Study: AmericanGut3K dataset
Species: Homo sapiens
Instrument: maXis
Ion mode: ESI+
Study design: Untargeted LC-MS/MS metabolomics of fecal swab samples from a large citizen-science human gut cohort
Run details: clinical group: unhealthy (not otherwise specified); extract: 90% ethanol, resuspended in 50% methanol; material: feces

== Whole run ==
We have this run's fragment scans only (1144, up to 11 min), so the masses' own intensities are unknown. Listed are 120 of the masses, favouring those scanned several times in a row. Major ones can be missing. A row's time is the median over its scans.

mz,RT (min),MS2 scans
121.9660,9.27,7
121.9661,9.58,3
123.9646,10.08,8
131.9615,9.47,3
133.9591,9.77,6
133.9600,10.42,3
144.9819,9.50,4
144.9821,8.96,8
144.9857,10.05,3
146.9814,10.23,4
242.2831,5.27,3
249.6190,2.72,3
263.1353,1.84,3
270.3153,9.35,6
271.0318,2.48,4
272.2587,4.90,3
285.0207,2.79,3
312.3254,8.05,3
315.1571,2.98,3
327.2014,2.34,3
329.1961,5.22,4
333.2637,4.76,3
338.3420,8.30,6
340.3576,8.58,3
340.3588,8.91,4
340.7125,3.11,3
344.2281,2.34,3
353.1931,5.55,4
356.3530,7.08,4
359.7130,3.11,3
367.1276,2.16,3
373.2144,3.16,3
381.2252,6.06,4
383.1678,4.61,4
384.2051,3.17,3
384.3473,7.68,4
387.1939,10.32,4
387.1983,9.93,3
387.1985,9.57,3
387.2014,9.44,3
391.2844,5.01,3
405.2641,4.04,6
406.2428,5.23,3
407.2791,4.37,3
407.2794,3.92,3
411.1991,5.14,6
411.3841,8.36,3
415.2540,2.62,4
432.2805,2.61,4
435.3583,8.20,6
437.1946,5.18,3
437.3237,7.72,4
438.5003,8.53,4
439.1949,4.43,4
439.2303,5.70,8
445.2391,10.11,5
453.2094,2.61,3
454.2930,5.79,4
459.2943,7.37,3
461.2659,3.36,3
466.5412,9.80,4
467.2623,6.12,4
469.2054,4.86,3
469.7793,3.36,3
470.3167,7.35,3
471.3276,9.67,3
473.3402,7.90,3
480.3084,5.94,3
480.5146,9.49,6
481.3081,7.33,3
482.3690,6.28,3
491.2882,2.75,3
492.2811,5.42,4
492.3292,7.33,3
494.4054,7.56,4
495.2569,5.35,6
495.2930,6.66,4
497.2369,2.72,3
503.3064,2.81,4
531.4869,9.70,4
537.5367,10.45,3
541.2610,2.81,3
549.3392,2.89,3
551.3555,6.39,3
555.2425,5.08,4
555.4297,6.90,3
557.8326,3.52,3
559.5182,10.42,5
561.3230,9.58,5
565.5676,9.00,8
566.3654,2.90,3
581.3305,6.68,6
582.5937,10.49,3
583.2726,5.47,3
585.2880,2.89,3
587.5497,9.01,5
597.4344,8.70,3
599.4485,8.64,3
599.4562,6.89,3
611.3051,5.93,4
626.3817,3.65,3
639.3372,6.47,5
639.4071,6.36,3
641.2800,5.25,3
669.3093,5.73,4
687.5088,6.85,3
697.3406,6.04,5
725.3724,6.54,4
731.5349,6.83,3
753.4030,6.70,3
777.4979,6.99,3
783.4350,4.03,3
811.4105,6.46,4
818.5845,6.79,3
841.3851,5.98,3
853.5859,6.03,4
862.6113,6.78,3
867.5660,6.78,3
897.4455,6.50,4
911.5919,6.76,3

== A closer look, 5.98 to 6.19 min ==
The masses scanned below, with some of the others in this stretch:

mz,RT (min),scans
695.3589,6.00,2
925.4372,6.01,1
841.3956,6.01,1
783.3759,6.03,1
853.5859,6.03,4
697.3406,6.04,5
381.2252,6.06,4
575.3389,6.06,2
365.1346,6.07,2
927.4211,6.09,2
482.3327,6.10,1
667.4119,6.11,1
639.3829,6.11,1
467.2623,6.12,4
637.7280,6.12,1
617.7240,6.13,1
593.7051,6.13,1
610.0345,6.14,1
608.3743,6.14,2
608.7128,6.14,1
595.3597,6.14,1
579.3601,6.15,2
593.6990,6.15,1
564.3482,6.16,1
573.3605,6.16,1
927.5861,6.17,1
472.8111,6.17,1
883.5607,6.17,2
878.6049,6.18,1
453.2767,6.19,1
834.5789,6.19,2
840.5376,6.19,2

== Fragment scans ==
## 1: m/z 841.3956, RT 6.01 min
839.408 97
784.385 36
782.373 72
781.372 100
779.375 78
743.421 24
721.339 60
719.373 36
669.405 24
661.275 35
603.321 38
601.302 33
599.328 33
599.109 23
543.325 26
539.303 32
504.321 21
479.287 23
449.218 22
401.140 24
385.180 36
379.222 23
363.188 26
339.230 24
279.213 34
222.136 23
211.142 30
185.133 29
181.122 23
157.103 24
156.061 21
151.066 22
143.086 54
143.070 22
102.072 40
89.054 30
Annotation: Mass differences fit C2H4O2 to 781.372, H3PO4 to 743.421. Fragments with one fitting formula: 143.086 C11H11+, 143.070 C7H11O3+.

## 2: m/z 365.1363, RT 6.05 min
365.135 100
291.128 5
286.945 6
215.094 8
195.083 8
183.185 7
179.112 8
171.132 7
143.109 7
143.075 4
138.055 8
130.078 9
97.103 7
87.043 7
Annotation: Composition C20H22NaO5+; not identified further. This ion alone may not settle the call.

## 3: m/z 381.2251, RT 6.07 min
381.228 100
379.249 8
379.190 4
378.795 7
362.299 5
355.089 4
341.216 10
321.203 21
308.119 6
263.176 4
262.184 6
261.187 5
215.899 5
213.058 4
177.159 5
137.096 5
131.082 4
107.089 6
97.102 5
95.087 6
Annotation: Mass differences fit C2H4O2 to 321.203. Fragments with one fitting formula: 137.096 C9H13O+.

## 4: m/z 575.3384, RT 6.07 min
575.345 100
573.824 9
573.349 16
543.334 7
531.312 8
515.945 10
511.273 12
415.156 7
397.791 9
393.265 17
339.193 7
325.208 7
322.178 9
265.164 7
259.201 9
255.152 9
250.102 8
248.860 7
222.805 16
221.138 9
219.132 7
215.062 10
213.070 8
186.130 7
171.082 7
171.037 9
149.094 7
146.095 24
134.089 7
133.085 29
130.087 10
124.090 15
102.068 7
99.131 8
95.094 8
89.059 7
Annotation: Ion formula probably C29H51O11+. This scan alone may not settle the call.

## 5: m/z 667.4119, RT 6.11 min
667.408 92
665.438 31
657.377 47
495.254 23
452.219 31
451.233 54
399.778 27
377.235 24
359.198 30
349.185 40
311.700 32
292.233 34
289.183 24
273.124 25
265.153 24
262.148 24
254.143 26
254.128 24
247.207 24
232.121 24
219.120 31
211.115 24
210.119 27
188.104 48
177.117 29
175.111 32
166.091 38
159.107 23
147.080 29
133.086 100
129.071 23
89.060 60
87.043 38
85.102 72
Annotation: Fragments with one fitting formula: 133.086 C6H13O3+, 89.060 C4H9O2+. Often a marker: 133.086 (polyethylene glycol unit), 89.060 (polyethylene glycol unit); isomers are possible.

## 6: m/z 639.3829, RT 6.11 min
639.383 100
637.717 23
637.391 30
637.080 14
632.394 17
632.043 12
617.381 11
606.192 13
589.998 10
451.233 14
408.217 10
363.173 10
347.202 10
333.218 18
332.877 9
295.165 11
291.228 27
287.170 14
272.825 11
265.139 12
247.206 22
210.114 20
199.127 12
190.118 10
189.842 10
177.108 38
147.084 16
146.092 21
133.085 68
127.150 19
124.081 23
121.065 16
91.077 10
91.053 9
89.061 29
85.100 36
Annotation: Fragments with one fitting formula: 91.053 C7H7+, 89.061 C4H9O2+. Often a marker: 89.061 (polyethylene glycol unit); isomers are possible.

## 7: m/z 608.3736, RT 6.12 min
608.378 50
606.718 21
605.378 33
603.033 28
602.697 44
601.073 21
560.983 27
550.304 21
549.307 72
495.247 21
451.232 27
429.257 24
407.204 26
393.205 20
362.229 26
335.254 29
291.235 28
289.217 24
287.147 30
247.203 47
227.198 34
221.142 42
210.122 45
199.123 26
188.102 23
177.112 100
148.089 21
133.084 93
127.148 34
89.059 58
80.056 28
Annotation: Fragments with one fitting formula: 127.148 C9H19+, 89.059 C4H9O2+. Often a marker: 89.059 (polyethylene glycol unit); isomers are possible.

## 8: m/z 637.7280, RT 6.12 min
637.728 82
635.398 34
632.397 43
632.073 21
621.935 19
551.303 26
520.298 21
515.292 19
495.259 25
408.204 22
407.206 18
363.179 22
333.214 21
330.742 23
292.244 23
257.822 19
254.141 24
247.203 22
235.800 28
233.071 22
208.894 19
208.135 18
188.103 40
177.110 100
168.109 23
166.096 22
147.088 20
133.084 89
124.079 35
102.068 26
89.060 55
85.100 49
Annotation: Fragments with one fitting formula: 166.096 C8H12N3O+, 89.060 C4H9O2+, 85.100 C6H13+. Often a marker: 89.060 (polyethylene glycol unit); isomers are possible.

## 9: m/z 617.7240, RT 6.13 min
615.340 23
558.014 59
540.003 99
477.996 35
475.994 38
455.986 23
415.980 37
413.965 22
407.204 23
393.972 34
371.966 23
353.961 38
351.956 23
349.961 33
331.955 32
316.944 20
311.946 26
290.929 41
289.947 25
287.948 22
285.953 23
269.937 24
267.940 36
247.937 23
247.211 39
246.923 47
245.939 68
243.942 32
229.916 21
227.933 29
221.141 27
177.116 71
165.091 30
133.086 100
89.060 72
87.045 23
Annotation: Fragments with one fitting formula: 133.086 C6H13O3+, 89.060 C4H9O2+. Often a marker: 133.086 (polyethylene glycol unit), 89.060 (polyethylene glycol unit); isomers are possible.

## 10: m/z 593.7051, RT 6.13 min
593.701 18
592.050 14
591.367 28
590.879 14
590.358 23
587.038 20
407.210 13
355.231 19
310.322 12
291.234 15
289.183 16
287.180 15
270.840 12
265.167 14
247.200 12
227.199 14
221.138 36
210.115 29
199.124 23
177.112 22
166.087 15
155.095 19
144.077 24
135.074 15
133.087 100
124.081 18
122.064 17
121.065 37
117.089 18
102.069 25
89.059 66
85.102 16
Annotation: Fragments with one fitting formula: 133.087 C6H13O3+, 89.059 C4H9O2+, 85.102 C6H13+. Often a marker: 133.087 (polyethylene glycol unit), 89.059 (polyethylene glycol unit); isomers are possible.

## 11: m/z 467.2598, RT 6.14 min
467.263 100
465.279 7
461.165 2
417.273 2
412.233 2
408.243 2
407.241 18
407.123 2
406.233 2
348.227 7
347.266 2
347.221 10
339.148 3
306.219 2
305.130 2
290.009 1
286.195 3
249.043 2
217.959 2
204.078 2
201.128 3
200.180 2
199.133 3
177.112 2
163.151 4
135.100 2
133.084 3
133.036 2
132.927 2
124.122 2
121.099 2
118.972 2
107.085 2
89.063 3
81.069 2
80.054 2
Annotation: Ion formula probably C23H40NaO8+. This scan alone may not settle the call. Confidence 0.80.
Peaks:
81.069: C6H9+
107.085: C8H11+
177.112: C8H17O4+
199.133: C11H19O3+
201.128: C14H17O+
204.078: C12H12O3+•
347.221: C21H31O4+
467.263: precursor

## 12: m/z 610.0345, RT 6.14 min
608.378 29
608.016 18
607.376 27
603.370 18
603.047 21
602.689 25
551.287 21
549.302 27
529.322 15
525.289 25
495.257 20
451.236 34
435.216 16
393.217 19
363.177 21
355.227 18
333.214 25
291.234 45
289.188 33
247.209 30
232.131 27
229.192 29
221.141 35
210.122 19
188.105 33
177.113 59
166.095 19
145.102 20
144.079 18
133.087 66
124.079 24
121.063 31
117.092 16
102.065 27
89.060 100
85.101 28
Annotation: Fragments with one fitting formula: 133.087 C6H13O3+, 102.065 C3H8N3O+, 89.060 C4H9O2+, 85.101 C6H13+. Often a marker: 133.087 (polyethylene glycol unit), 89.060 (polyethylene glycol unit); isomers are possible.

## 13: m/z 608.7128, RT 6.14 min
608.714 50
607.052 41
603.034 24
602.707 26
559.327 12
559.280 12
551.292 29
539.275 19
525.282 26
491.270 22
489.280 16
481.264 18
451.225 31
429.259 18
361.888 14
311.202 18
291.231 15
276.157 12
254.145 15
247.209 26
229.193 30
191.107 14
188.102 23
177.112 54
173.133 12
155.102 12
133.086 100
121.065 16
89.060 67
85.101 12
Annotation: Fragments with one fitting formula: 133.086 C6H13O3+, 121.065 C8H9O+, 89.060 C4H9O2+, 85.101 C6H13+. Often a marker: 133.086 (polyethylene glycol unit), 89.060 (polyethylene glycol unit); isomers are possible.

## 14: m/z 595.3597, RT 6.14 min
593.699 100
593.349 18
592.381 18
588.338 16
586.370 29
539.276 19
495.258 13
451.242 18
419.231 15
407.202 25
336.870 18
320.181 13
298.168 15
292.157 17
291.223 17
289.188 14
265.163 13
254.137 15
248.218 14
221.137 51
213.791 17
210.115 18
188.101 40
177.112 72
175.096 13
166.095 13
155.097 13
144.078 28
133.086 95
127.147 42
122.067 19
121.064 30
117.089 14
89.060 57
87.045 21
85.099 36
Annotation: Fragments with one fitting formula: 127.147 C9H19+, 89.060 C4H9O2+, 87.045 C4H7O2+. Often a marker: 89.060 (polyethylene glycol unit); isomers are possible.

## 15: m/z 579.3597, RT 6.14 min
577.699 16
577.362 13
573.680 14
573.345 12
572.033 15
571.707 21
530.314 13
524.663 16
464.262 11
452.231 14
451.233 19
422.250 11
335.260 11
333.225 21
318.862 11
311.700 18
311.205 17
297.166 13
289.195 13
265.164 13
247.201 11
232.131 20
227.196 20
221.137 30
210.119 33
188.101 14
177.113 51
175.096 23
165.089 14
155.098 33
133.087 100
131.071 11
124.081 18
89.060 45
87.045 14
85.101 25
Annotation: Fragments with one fitting formula: 131.071 C6H11O3+, 89.060 C4H9O2+, 85.101 C6H13+. Often a marker: 89.060 (polyethylene glycol unit); isomers are possible.

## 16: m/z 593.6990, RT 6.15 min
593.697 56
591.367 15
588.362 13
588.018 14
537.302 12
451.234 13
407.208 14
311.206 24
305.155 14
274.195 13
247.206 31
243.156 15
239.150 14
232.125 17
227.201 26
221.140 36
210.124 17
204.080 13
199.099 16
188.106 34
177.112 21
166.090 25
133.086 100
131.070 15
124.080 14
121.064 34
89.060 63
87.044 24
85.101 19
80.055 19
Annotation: Fragments with one fitting formula: 89.060 C4H9O2+, 87.044 C4H7O2+, 85.101 C6H13+. Often a marker: 89.060 (polyethylene glycol unit); isomers are possible.

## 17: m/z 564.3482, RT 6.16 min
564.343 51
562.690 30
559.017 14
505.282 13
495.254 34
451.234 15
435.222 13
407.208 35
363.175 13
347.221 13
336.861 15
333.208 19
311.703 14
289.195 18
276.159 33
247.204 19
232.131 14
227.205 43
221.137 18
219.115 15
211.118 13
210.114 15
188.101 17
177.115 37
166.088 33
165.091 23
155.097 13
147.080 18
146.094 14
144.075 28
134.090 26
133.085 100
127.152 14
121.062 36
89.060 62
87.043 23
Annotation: Fragments with one fitting formula: 89.060 C4H9O2+, 87.043 C4H7O2+. Often a marker: 89.060 (polyethylene glycol unit); isomers are possible.

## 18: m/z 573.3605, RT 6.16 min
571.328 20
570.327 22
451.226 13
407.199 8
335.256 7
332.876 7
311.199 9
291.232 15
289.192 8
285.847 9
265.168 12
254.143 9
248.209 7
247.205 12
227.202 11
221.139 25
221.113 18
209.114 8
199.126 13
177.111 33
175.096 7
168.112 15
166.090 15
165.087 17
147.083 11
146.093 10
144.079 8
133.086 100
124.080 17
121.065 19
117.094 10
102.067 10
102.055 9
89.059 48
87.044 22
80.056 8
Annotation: Likely formula C30H52O10 ([M+H]+, ion C30H53O10+). Confidence 0.80.
Peaks:
87.044: C4H7O2+
89.059: C4H9O2+
121.065: C8H9O+
133.086: C6H13O3+
175.096: C8H15O4+
177.111: C8H17O4+
221.139: C10H21O5+
247.205: C17H27O+
291.232: C19H31O2+
311.199: C21H27O2+
335.256: C21H35O3+

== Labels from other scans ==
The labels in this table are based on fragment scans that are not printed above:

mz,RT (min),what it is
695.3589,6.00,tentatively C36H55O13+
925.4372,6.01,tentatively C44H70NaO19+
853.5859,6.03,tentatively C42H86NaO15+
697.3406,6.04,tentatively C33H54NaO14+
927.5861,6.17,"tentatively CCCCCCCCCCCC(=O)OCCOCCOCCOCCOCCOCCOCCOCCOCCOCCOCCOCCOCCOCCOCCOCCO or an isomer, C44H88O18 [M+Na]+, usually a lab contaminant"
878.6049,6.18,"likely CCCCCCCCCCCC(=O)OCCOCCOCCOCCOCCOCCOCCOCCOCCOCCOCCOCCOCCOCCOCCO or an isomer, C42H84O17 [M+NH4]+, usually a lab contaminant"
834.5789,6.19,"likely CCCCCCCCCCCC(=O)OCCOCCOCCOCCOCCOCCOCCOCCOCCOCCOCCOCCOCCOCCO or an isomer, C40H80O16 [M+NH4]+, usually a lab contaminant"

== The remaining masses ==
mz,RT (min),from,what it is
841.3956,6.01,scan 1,no label
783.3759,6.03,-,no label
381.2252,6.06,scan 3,no label
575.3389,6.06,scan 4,tentatively C29H51O11+
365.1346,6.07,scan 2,probably C20H22NaO5+
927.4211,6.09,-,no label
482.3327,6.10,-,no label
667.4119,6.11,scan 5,no label
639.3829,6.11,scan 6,no label
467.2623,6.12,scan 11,tentatively C23H40NaO8+
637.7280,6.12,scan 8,no label
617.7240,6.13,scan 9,no label
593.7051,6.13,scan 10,no label
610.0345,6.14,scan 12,no label
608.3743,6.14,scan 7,no label
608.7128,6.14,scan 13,no label
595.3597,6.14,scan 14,no label
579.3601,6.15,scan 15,no label
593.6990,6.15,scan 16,no label
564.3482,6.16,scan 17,no label
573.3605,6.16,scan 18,probably C30H52O10 [M+H]+
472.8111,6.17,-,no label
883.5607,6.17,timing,"probably [M+Na]+ of the molecule that gives 878.6049 (C42H84O17), usually a lab contaminant"
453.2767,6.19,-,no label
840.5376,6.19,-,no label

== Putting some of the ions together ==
- At 6.18 min, 2 masses probably come from one molecule, likely CCCCCCCCCCCC(=O)OCCOCCOCCOCCOCCOCCOCCOCCOCCOCCOCCOCCOCCOCCOCCO or an isomer (C42H84O17), usually a lab contaminant: 878.6049 [M+NH4]+ and 883.5607 [M+Na]+.